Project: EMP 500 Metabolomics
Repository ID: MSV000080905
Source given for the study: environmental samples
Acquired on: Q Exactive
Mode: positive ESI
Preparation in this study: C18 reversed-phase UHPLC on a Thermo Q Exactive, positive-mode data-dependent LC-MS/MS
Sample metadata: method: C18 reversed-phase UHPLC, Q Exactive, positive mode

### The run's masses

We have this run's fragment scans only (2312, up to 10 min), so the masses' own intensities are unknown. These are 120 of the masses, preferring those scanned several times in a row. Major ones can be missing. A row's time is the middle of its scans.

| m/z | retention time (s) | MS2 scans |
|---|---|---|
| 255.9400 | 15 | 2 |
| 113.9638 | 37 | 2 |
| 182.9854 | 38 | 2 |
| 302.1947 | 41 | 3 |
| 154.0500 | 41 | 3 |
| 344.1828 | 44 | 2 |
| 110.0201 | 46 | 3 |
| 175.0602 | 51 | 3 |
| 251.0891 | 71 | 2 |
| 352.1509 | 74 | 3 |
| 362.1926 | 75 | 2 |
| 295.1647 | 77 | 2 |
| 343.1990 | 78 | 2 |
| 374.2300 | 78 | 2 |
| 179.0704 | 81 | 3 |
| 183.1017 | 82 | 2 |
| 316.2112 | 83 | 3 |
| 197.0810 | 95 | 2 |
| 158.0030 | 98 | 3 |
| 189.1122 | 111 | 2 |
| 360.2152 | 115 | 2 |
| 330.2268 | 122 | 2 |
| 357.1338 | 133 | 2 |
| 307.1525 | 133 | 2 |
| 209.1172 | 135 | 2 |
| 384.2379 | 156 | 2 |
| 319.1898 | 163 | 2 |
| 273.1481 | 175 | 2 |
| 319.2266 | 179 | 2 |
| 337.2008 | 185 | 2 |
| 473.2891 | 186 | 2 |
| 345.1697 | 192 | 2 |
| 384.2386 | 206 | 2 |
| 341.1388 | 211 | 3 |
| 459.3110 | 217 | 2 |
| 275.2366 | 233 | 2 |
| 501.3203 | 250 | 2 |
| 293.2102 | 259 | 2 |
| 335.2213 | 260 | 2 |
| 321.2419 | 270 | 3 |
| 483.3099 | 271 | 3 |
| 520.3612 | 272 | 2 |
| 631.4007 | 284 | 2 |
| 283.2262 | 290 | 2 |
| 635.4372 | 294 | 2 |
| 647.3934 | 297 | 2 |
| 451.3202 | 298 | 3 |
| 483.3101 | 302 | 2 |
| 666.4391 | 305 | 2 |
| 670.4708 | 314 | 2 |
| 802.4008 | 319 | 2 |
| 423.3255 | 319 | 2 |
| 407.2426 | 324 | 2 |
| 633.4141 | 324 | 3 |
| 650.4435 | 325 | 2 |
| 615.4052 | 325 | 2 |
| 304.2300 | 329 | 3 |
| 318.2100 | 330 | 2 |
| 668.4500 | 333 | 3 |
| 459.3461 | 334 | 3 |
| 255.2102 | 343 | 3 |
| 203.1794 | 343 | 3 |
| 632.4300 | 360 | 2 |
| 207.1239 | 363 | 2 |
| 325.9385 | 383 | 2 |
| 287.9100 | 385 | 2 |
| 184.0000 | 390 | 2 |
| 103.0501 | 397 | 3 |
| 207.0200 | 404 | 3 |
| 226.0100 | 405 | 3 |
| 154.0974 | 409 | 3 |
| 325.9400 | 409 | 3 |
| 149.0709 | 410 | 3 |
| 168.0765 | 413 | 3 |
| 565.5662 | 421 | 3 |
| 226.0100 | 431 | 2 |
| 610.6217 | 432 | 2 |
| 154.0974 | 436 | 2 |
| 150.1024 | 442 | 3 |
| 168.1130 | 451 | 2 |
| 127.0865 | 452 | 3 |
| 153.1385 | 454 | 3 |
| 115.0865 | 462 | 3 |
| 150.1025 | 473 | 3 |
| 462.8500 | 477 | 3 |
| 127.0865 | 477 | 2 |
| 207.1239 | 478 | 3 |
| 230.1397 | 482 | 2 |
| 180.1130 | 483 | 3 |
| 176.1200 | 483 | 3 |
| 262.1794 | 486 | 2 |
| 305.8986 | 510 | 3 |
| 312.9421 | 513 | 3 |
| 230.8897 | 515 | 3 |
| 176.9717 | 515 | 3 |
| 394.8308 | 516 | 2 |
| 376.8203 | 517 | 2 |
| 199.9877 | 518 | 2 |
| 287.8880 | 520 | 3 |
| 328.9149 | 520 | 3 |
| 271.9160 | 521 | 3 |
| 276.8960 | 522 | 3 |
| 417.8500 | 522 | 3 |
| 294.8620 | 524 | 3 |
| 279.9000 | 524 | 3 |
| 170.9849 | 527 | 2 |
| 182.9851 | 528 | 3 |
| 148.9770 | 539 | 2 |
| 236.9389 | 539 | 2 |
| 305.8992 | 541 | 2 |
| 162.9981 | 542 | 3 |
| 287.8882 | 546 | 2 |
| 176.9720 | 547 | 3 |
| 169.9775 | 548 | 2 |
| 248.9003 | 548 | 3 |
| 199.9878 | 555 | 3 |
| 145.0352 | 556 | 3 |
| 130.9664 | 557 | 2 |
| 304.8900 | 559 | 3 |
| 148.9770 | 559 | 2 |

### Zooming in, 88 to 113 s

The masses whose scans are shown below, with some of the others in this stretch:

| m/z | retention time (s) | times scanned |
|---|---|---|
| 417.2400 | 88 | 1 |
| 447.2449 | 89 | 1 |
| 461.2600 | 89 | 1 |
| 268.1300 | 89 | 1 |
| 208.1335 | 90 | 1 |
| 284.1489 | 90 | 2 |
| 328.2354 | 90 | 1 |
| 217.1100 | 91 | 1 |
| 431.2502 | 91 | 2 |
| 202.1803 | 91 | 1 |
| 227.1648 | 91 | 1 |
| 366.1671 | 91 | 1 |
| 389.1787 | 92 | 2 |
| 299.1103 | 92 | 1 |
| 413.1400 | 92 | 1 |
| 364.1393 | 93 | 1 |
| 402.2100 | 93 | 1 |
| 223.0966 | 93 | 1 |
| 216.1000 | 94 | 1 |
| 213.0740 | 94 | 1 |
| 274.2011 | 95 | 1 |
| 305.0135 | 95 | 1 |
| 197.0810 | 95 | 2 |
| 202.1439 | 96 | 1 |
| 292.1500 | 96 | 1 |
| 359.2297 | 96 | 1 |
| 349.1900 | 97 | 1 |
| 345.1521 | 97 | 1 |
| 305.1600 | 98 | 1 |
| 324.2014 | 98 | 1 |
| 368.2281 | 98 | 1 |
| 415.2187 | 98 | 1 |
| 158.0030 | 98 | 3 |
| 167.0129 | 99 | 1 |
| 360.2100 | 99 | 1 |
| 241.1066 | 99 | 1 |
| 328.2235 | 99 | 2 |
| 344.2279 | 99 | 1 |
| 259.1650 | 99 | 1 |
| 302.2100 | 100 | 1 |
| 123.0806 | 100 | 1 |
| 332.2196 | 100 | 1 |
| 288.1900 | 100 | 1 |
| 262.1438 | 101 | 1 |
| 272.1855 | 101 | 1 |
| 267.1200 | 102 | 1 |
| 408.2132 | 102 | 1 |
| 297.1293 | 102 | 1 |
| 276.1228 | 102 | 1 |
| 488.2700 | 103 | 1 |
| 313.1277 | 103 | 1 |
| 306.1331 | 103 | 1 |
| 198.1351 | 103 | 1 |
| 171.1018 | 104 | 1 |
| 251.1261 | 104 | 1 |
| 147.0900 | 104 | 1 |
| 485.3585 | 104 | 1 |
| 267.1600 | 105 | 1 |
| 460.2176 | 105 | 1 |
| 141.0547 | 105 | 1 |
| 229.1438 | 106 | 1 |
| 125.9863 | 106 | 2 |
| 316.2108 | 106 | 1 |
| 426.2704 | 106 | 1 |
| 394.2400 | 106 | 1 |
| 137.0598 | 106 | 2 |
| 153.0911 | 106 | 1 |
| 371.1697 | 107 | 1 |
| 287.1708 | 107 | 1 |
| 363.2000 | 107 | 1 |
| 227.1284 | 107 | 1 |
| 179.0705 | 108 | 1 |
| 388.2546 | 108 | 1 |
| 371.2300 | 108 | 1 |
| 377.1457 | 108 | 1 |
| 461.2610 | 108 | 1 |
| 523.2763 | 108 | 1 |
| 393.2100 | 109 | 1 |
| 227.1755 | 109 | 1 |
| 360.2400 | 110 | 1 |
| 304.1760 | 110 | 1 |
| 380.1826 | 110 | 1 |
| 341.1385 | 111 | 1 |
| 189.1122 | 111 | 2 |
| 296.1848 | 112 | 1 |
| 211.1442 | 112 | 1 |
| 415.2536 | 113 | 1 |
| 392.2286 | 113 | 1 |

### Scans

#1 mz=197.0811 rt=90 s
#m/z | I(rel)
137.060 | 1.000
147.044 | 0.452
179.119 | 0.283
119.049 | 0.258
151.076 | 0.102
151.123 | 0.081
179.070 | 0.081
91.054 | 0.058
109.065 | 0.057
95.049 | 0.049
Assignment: Fragments: 147.044 C9H7O2+, 137.060 C8H9O2+. The ion is C10H13O4+. (p = 1.00)

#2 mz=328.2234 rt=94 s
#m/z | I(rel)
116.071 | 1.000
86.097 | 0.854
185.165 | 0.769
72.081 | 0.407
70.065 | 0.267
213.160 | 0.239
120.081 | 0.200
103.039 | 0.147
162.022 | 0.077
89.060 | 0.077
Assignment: Fragment formulas: 116.071 C5H10NO2+, 86.097 C5H12N+. Ion C16H30N3O4+, likely [M+H]+ of C16H29N3O4; structure open. (p = 0.96). Likely class: Carboxylic acids and derivatives.
Candidates for C16H29N3O4 [M+H]+, with the chance of each: 0.10 Ile-Val-Pro, CCC(C)C(N)C(=O)NC(C(=O)N1CCCC1C(=O)O)C(C)C; 0.08 Val-Ile-Pro, CCC(C)C(NC(=O)C(N)C(C)C)C(=O)N1CCCC1C(=O)O; 0.06 Leu-Val-Pro, CC(C)CC(N)C(=O)NC(C(=O)N1CCCC1C(=O)O)C(C)C; 0.04 Val-Leu-Pro, CC(C)CC(NC(=O)C(N)C(C)C)C(=O)N1CCCC1C(=O)O; 0.72 none of these

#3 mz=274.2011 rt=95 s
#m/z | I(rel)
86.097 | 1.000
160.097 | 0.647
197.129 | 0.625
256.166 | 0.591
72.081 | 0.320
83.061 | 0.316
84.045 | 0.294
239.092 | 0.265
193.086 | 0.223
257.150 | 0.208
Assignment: Fragments: 160.097 C7H14NO3+, 86.097 C5H12N+. Ion formula probably C14H28NO4+. (p = 0.61)

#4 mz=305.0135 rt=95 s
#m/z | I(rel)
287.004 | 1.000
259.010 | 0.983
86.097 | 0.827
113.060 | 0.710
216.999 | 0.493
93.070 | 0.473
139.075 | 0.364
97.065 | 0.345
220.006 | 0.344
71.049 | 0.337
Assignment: Precursor loses H2O to 287.004. Small ions: 97.065 C6H9O+, 93.070 C7H9+, 86.097 C5H12N+, 71.049 C4H7O+. Possible markers: 86.097 (leucine or isoleucine immonium). No formula scored well. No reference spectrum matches.

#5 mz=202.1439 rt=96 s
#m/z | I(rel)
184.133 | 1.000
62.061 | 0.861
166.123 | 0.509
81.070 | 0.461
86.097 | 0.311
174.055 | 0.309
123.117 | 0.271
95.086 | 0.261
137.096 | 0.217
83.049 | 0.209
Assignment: Peaks explained: 184.133 C10H18NO2+, 62.061 C2H8NO+. The ion is C10H20NO3+. (p = 0.99)

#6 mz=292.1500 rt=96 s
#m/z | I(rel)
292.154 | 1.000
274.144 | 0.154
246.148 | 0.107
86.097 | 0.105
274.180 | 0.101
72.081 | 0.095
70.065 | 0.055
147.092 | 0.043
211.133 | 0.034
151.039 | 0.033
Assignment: Small ions: 86.097 C5H12N+, 72.081 C4H10N+, 70.065 C4H8N+. Possible markers: 86.097 (leucine or isoleucine immonium), 70.065 (proline immonium). No formula scored well. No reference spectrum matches.

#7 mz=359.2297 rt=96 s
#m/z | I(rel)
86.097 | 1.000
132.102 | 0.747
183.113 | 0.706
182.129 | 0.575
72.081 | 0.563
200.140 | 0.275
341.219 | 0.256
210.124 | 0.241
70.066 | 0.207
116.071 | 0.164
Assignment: Precursor loses H2O to 341.219. Peaks explained: 183.113 C9H15N2O2+, 182.129 C9H16N3O+, 132.102 C6H14NO2+, 86.097 C5H12N+. Tentatively Gln-Val-Leu, CC(C)CC(NC(=O)C(NC(=O)C(N)CCC(N)=O)C(C)C)C(=O)O or a related isomer (C16H30N4O5, [M+H]+). (p = 0.51).
Candidates for C16H30N4O5 [M+H]+, with the chance of each: 0.33 Gln-Val-Leu, CC(C)CC(NC(=O)C(NC(=O)C(N)CCC(N)=O)C(C)C)C(=O)O; 0.12 Gln-Val-Ile, CCC(C)C(NC(=O)C(NC(=O)C(N)CCC(N)=O)C(C)C)C(=O)O; 0.55 none of these

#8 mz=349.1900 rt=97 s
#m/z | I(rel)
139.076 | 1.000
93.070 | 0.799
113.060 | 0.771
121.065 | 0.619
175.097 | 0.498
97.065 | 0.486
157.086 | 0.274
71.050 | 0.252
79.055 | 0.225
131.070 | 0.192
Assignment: Small ions: 157.086 C8H13O3+, 121.065 C8H9O+, 113.060 C6H9O2+, 97.065 C6H9O+, 93.070 C7H9+. No formula scored well. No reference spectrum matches.

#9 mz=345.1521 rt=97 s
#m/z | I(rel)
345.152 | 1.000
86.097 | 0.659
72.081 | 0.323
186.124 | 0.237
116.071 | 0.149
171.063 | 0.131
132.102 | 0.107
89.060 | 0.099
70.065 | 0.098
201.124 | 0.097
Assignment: Small ions: 132.102 C6H14NO2+, 116.071 C5H10NO2+, 89.060 C4H9O2+, 86.097 C5H12N+, 72.081 C4H10N+. Possible markers: 89.060 (polyethylene glycol unit), 86.097 (leucine or isoleucine immonium). No formula scored well. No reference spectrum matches.

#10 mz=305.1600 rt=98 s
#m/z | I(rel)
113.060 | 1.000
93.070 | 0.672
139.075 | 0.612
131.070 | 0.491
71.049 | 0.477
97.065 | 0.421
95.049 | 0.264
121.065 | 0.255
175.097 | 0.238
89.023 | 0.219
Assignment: Small ions: 131.070 C6H11O3+, 113.060 C6H9O2+, 97.065 C6H9O+, 93.070 C7H9+, 71.049 C4H7O+. No formula scored well. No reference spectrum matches.

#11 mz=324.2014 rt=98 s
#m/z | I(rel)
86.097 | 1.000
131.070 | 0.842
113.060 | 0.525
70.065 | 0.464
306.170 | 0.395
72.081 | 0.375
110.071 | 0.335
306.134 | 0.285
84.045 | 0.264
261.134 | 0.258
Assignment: The ion is C14H30NO7+. A better scan would help confirm this. (p = 0.94)

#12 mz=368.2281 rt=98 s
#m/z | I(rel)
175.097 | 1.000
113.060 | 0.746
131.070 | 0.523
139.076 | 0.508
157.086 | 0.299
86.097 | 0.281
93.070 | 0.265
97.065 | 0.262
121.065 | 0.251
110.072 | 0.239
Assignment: Ion formula probably C17H30N5O4+. A better scan would help confirm this. (p = 0.68).
Candidates for C17H29N5O4 [M+H]+, with the chance of each: 0.08 CCC(C)C(NC(=O)C(Cc1cnc[nH]1)NC(=O)C(N)C(C)C)C(=O)O; 0.08 CC(C)CC(NC(=O)C(Cc1cnc[nH]1)NC(=O)C(N)C(C)C)C(=O)O; 0.84 none of these

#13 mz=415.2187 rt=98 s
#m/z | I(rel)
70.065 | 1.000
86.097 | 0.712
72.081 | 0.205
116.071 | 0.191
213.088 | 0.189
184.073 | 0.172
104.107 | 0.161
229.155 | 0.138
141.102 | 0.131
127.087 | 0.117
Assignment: Fragment formulas: 86.097 C5H12N+, 72.081 C4H10N+, 70.065 C4H8N+. Ion C18H31N4O7+, likely [M+H]+ of C18H30N4O7; structure open. (p = 0.92). Likely class: Polypeptides.
Candidates for C18H30N4O7 [M+H]+, with the chance of each: 0.10 CCC(C)C(NC(=O)C(CCC(=O)O)NC(=O)CNC(=O)C1CCCN1)C(=O)O (in silico); 0.09 CC(C)CC(NC(=O)C(CCC(=O)O)NC(=O)CNC(=O)C1CCCN1)C(=O)O (in silico); 0.81 none of these

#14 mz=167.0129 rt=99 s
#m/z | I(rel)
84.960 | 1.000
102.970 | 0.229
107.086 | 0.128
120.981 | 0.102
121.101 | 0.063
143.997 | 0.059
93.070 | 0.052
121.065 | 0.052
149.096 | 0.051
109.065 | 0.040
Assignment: Reads as inorganic or metal-containing ion. (p = 0.80)

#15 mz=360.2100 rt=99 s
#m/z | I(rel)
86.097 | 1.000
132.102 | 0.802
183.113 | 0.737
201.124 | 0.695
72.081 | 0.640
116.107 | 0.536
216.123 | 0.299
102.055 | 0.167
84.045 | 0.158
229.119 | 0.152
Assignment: Fragment formulas: 132.102 C6H14NO2+, 86.097 C5H12N+. Tentatively Glu-Val-Leu, CC(C)CC(NC(=O)C(NC(=O)C(N)CCC(=O)O)C(C)C)C(=O)O or a related isomer (C16H29N3O6, [M+H]+). (p = 0.52).
Candidates for C16H29N3O6 [M+H]+, with the chance of each: 0.36 Glu-Val-Leu, CC(C)CC(NC(=O)C(NC(=O)C(N)CCC(=O)O)C(C)C)C(=O)O; 0.05 Glu-Val-Ile, CCC(C)C(NC(=O)C(NC(=O)C(N)CCC(=O)O)C(C)C)C(=O)O; 0.59 none of these

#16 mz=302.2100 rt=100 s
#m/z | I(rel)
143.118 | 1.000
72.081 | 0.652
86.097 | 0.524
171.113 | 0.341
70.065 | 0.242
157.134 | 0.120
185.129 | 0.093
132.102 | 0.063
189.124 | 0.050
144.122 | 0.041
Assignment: Small ions: 132.102 C6H14NO2+, 86.097 C5H12N+, 72.081 C4H10N+, 70.065 C4H8N+. Possible markers: 86.097 (leucine or isoleucine immonium), 70.065 (proline immonium). No formula scored well. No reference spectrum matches.

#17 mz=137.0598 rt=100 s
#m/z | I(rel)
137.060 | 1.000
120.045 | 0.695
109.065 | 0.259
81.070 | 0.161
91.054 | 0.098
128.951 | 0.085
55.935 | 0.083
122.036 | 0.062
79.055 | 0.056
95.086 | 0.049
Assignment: Precursor loses CO to 109.065, CH2O2 to 91.054. Fragment formulas: 109.065 C7H9O+, 91.054 C7H7+, 81.070 C6H9+, 79.055 C6H7+. The ion is C8H9O2+.

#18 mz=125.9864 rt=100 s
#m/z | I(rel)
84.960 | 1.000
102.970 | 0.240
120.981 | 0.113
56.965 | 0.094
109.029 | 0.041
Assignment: Probably not a sample metabolite as such: calcium adduct ion, CaC3H4NO2+. (p = 0.65)

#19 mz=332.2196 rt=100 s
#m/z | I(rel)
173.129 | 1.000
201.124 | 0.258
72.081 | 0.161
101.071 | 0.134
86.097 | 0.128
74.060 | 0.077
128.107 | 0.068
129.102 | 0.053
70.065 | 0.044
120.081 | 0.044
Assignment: Assigned ions: 201.124 C9H17N2O3+, 173.129 C8H17N2O2+, 101.071 C4H9N2O+, 72.081 C4H10N+. Ion C15H30N3O5+, likely [M+H]+ of C15H29N3O5; structure open. (p = 0.95).
Candidates for C15H29N3O5 [M+H]+, with the chance of each: 0.20 Thr-Val-Leu, CC(C)CC(NC(=O)C(NC(=O)C(N)C(C)O)C(C)C)C(=O)O; 0.14 Thr-Val-Ile, CCC(C)C(NC(=O)C(NC(=O)C(N)C(C)O)C(C)C)C(=O)O; 0.66 none of these

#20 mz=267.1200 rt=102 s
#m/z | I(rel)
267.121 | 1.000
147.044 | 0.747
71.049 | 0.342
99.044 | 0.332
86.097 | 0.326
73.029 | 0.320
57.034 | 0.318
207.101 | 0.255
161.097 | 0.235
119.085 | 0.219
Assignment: Small ions: 99.044 C5H7O2+, 86.097 C5H12N+, 73.029 C3H5O2+, 71.049 C4H7O+, 57.034 C3H5O+. Possible markers: 86.097 (leucine or isoleucine immonium). No formula scored well. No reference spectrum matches.

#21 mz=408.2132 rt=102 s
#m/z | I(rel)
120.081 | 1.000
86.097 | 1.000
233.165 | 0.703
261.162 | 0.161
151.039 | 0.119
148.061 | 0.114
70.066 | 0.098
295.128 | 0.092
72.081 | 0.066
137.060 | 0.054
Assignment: Fragment formulas: 233.165 C14H21N2O+, 151.039 C8H7O3+, 120.081 C8H10N+, 86.097 C5H12N+. Ion C20H30N3O6+, likely [M+H]+ of C20H29N3O6; structure open. (p = 0.98). Likely class: Polypeptides.
Candidates for C20H29N3O6 [M+H]+, with the chance of each: 0.28 Leu-Phe-Glu, CC(C)CC(N)C(=O)NC(Cc1ccccc1)C(=O)NC(CCC(=O)O)C(=O)O; 0.17 Ile-Phe-Glu, CCC(C)C(N)C(=O)NC(Cc1ccccc1)C(=O)NC(CCC(=O)O)C(=O)O; 0.55 none of these

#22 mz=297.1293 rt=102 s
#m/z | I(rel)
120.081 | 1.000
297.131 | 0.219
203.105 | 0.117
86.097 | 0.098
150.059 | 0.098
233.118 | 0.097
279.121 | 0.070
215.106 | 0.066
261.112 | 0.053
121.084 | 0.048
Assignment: Small ions: 86.097 C5H12N+. No formula scored well. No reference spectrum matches.

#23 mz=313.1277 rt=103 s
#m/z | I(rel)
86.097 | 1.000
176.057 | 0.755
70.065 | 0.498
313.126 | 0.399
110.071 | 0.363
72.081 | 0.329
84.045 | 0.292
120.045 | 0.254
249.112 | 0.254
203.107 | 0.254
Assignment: Precursor loses CH2O2 + H2O to 249.112. Small ions: 110.071 C5H8N3+, 86.097 C5H12N+, 84.045 C4H6NO+, 72.081 C4H10N+, 70.065 C4H8N+. Possible markers: 110.071 (histidine immonium), 86.097 (leucine or isoleucine immonium), 84.045 (glutamate or glutamine fragment). No formula scored well. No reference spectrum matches.

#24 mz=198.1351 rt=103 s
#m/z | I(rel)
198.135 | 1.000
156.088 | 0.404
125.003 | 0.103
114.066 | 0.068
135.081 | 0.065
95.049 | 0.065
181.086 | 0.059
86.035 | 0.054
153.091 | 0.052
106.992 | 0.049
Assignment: Precursor loses C3H6 to 156.088. Assigned ions: 156.088 C5H10N5O+, 114.066 C4H8N3O+. Tentatively Atrazine-2-hydroxy, CCNc1nc(O)nc(NC(C)C)n1 or a related isomer (C8H15N5O, [M+H]+). (p = 0.62).
Candidates for C8H15N5O [M+H]+, with the chance of each: 0.31 Atrazine-2-hydroxy, CCNc1nc(O)nc(NC(C)C)n1; 0.69 none of these

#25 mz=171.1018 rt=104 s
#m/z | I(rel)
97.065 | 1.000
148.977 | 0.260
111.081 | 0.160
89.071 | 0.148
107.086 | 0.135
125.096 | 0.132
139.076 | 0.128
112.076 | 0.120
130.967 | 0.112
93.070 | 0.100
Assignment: Precursor loses CH4O to 139.076, CH2O2 to 125.096, C2H4O2 to 111.081, CH2O2 + H2O to 107.086. Fragments: 139.076 C8H11O2+, 125.096 C8H13O+, 111.081 C7H11O+, 107.086 C8H11+, 97.065 C6H9O+, 93.070 C7H9+. Ion C9H15O3+, likely [M+H]+ of C9H14O3; structure open. (p = 0.84)

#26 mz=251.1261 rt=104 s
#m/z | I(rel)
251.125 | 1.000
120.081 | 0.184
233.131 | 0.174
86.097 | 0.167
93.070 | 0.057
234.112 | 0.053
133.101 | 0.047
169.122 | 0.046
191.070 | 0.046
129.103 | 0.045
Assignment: Small ions: 129.103 C6H13N2O+, 120.081 C8H10N+, 93.070 C7H9+, 86.097 C5H12N+. Possible markers: 120.081 (phenylalanine immonium), 86.097 (leucine or isoleucine immonium). No formula scored well. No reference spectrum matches.

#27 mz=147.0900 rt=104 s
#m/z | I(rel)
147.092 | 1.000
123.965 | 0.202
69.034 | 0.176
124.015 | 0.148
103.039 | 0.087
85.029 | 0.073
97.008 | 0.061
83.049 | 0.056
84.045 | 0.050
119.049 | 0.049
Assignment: Small ions: 103.039 C4H7O3+. No formula scored well. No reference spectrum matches.

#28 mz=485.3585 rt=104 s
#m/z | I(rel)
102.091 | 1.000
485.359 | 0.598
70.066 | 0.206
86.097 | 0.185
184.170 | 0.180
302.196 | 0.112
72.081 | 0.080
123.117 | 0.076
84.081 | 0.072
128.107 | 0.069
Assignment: Fragment formulas: 102.091 C5H12NO+, 70.066 C4H8N+. Tentatively CC1(C)CC(OC(=O)CCC(=O)OC2CC(C)(C)N(CCO)C(C)(C)C2)CC(C)(C)N1CCO (C26H48N2O6, [M+H]+). (p = 0.69).
Candidates for C26H48N2O6 [M+H]+, with the chance of each: 0.69 CC1(C)CC(OC(=O)CCC(=O)OC2CC(C)(C)N(CCO)C(C)(C)C2)CC(C)(C)N1CCO; 0.04 CCON1C(C)(C)CC(OC(=O)CCC(=O)OC2CC(C)(C)N(OCC)C(C)(C)C2)CC1(C)C; 0.27 none of these

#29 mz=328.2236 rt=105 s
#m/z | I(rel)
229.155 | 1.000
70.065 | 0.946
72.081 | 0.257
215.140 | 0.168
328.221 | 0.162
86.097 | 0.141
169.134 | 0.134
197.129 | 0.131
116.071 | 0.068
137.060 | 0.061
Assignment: Fragment formulas: 229.155 C11H21N2O3+, 215.140 C10H19N2O3+, 169.134 C9H17N2O+, 86.097 C5H12N+, 72.081 C4H10N+, 70.065 C4H8N+. Tentatively Diprotin B, CC(C)CC(NC(=O)C1CCCN1C(=O)C(N)C(C)C)C(=O)O or a related isomer (C16H29N3O4, [M+H]+). (p = 0.52). Likely class: Carboxylic acids and derivatives.
Candidates for C16H29N3O4 [M+H]+, with the chance of each: 0.30 Diprotin B, CC(C)CC(NC(=O)C1CCCN1C(=O)C(N)C(C)C)C(=O)O; 0.11 CCC(C)C(NC(=O)C1CCCN1C(=O)C(N)C(C)C)C(=O)O; 0.59 none of these

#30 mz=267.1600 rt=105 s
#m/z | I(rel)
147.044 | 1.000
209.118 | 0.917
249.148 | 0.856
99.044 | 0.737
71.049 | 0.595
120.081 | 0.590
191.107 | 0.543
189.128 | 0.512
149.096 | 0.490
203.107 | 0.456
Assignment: Small ions: 149.096 C10H13O+, 120.081 C8H10N+, 99.044 C5H7O2+, 71.049 C4H7O+. Possible markers: 120.081 (phenylalanine immonium). No formula scored well. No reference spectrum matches.

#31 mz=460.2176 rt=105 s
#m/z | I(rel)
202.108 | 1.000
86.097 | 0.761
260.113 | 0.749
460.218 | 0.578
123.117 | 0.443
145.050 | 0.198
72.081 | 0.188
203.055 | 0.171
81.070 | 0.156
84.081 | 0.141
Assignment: Ion formula probably C25H31N3NaO4+. A better scan would help confirm this. (p = 0.70).
Candidates for C25H31N3O4 [M+Na]+, with the chance of each: 0.09 Dicoumaroyl Spermidine, O=C(C=Cc1ccc(O)cc1)NCCCCNCCCNC(=O)C=Cc1ccc(O)cc1; 0.08 O=C1CC(c2ccc(O)cc2)NCCCN(C(=O)C=Cc2ccc(O)cc2)CCCCN1; 0.05 Lunarine, O=C1CCC23C=CC(=O)NCCCCNCCCNC(=O)C=Cc4ccc(c2c4)OC3C1; 0.78 none of these

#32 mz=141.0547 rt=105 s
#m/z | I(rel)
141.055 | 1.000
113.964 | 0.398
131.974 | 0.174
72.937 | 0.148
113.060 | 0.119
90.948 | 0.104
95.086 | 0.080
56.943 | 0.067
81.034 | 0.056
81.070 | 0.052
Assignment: Precursor loses CO to 113.060, C2H4O2 to 81.034. The ion is C7H9O3+.

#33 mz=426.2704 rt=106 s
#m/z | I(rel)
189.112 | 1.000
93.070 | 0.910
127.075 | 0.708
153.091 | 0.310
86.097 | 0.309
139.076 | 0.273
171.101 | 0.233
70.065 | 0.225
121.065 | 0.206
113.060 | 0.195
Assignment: Candidate ion formulas, none certain: C19H40NO9+, score 0.55. Assuming C19H40NO9+: fragments: 189.112 C9H17O4+, 171.101 C9H15O3+, 153.091 C9H13O2+, 139.076 C8H11O2+, 127.075 C7H11O2+, 93.070 C7H9+. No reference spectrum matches.

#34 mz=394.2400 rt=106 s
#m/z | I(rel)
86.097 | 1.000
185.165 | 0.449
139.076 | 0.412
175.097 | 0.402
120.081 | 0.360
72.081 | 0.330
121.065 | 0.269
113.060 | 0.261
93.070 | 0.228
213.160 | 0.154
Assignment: Ion formula probably C16H37NNaO8+. Another ion of the same compound would help confirm this. (p = 0.59)

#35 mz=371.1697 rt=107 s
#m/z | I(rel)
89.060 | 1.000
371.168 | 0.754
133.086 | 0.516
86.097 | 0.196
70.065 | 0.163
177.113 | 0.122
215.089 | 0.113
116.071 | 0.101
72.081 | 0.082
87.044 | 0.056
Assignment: Small ions: 116.071 C5H10NO2+, 89.060 C4H9O2+, 86.097 C5H12N+, 72.081 C4H10N+, 70.065 C4H8N+. Possible markers: 89.060 (polyethylene glycol unit), 86.097 (leucine or isoleucine immonium), 70.065 (proline immonium). No formula scored well. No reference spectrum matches.

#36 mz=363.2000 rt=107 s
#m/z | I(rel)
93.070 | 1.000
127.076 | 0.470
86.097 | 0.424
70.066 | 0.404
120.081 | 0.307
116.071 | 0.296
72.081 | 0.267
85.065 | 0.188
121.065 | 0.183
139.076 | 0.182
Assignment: Small ions: 127.076 C7H11O2+, 120.081 C8H10N+, 93.070 C7H9+, 86.097 C5H12N+, 70.066 C4H8N+. Possible markers: 120.081 (phenylalanine immonium), 86.097 (leucine or isoleucine immonium), 70.066 (proline immonium). No formula scored well. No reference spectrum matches.

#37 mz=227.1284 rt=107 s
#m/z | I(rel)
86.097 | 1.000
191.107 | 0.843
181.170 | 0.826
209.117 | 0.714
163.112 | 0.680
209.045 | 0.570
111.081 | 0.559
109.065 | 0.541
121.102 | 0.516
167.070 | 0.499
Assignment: Precursor loses H2O to 209.117, 2 H2O to 191.107, CH2O2 + H2O to 163.112. Small ions: 163.112 C11H15O+, 111.081 C7H11O+, 109.065 C7H9O+, 86.097 C5H12N+. Possible markers: 86.097 (leucine or isoleucine immonium). No formula scored well. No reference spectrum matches.

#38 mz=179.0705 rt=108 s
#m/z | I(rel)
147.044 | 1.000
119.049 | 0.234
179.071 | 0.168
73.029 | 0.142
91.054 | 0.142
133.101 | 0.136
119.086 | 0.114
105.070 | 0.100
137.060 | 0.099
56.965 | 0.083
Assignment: Assigned product ions: 147.044 C9H7O2+, 119.049 C8H7O+, 91.054 C7H7+, 73.029 C3H5O2+. The ion is C10H11O3+. (p = 1.00) Likely class: Cinnamic acids and derivatives.

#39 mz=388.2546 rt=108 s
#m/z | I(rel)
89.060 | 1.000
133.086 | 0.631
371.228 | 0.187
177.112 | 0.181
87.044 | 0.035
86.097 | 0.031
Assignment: Precursor loses NH3 to 371.228. Fragment formulas: 371.228 C16H35O9+, 177.112 C8H17O4+, 89.060 C4H9O2+. Likely Octaethylene glycol, OCCOCCOCCOCCOCCOCCOCCOCCO (C16H34O9, [M+NH4]+). (p = 0.90). Likely class: Organooxygen compounds.
Candidates for C16H34O9 [M+NH4]+, with the chance of each: 0.90 Octaethylene glycol, OCCOCCOCCOCCOCCOCCOCCOCCO; 0.10 none of these

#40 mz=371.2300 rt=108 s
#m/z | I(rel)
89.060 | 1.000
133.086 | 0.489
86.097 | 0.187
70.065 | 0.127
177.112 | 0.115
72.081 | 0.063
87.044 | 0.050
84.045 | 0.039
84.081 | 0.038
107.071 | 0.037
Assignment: Small ions: 89.060 C4H9O2+, 86.097 C5H12N+, 72.081 C4H10N+, 70.065 C4H8N+. Possible markers: 89.060 (polyethylene glycol unit), 86.097 (leucine or isoleucine immonium). No formula scored well. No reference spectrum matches.

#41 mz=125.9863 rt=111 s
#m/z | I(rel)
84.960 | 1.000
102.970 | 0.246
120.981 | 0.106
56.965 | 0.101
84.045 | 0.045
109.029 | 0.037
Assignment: Probably not a sample metabolite as such: calcium adduct ion, CaC3H4NO2+. (p = 0.65)

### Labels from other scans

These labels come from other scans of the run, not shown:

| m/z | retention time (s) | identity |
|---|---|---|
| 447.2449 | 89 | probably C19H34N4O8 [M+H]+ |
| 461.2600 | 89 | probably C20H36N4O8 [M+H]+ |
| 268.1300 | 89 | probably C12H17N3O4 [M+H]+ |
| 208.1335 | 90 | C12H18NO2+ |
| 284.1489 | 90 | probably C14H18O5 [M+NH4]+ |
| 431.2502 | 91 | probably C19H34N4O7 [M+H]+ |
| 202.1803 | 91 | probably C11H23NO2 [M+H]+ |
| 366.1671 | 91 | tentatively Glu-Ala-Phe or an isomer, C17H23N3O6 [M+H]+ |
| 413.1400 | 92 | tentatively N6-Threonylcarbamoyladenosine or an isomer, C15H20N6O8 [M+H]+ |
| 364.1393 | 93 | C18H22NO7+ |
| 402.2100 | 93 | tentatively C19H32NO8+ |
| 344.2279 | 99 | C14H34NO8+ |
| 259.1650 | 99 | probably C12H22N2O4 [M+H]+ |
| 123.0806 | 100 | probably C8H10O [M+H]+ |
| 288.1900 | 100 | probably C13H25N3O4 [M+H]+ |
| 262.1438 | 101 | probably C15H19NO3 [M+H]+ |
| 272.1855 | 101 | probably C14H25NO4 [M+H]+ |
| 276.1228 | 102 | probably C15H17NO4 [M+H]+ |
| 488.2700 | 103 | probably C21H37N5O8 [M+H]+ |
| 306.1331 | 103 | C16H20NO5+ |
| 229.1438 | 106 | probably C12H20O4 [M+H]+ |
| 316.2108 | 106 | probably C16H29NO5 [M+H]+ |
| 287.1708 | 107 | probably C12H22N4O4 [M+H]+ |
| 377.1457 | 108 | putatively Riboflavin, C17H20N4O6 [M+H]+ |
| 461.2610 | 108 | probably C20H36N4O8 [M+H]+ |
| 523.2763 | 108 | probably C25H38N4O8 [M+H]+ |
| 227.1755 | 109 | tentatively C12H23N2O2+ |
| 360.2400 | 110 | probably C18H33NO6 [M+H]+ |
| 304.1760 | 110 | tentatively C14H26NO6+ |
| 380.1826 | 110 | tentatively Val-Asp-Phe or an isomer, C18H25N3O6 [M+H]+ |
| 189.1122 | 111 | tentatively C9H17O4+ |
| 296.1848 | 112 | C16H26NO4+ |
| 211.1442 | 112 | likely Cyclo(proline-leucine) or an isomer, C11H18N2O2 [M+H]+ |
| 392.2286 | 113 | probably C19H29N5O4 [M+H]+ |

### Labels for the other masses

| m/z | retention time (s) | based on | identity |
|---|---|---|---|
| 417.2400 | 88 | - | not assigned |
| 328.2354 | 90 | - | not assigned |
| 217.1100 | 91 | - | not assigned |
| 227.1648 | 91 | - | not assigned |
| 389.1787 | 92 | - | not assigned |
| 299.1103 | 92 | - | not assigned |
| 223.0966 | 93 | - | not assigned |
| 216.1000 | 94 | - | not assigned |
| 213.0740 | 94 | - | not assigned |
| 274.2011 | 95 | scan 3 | tentatively C14H28NO4+ |
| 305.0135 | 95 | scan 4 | not assigned |
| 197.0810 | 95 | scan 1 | C10H13O4+ |
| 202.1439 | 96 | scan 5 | C10H20NO3+ |
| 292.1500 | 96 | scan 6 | not assigned |
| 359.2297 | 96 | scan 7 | tentatively Gln-Val-Leu or an isomer, C16H30N4O5 [M+H]+ |
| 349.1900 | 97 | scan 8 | not assigned |
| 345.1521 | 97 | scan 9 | not assigned |
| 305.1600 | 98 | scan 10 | not assigned |
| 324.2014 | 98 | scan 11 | probably C14H30NO7+ |
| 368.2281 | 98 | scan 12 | tentatively C17H30N5O4+ |
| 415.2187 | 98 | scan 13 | probably C18H30N4O7 [M+H]+ |
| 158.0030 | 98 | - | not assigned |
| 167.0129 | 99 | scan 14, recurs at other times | probably an inorganic or metal-containing ion (perhaps background, or a peak's tail) |
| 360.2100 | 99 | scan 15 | tentatively Glu-Val-Leu or an isomer, C16H29N3O6 [M+H]+ |
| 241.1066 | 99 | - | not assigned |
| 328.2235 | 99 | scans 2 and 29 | tentatively Diprotin B or an isomer, C16H29N3O4 [M+H]+ |
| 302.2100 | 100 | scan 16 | not assigned |
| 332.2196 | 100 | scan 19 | probably C15H29N3O5 [M+H]+ |
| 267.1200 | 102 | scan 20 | not assigned |
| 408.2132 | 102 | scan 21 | probably C20H29N3O6 [M+H]+ |
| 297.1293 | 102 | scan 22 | not assigned |
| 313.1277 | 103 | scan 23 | not assigned |
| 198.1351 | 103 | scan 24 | tentatively Atrazine-2-hydroxy or an isomer, C8H15N5O [M+H]+ |
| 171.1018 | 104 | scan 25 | probably C9H14O3 [M+H]+ |
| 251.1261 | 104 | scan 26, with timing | probably [M+Na]+ of the molecule that gives 229.1438 (C12H20O4) |
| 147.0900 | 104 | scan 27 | not assigned |
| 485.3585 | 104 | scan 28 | tentatively CC1(C)CC(OC(=O)CCC(=O)OC2CC(C)(C)N(CCO)C(C)(C)C2)CC(C)(C)N1CCO, C26H48N2O6 [M+H]+, usually a lab contaminant |
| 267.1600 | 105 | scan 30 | not assigned |
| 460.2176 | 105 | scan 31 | tentatively C25H31N3NaO4+ |
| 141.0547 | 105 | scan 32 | probably C7H9O3+ |
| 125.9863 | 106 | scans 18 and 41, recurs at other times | probably a calcium adduct ion (perhaps background, or a peak's tail) |
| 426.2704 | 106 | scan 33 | not assigned |
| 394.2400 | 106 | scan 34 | tentatively C16H37NNaO8+ |
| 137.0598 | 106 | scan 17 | probably C8H9O2+ |
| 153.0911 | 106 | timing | probably [M+H-H2O]+ of the molecule that gives 171.1018 (C9H14O3) |
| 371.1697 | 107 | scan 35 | not assigned |
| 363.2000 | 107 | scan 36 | not assigned |
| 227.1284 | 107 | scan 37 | not assigned |
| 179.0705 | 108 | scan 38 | C10H11O3+ |
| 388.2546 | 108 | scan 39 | likely Octaethylene glycol, C16H34O9 [M+NH4]+, usually a lab contaminant |
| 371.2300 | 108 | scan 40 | not assigned |
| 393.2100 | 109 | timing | probably [M+Na]+ of the molecule that gives 388.2546 (likely Octaethylene glycol), usually a lab contaminant |
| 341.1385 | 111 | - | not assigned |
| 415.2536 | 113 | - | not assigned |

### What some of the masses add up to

- At 104 s, 2 masses probably come from one molecule, C9H14O3: 171.1018 [M+H]+ and 153.0911 [M+H-H2O]+.
- At 106 s, 2 masses probably come from one molecule, C12H20O4: 229.1438 [M+H]+ and 251.1261 [M+Na]+.
- At 108 s, 2 masses probably come from one molecule, likely Octaethylene glycol (C16H34O9), usually a lab contaminant: 388.2546 [M+NH4]+ and 393.2100 [M+Na]+.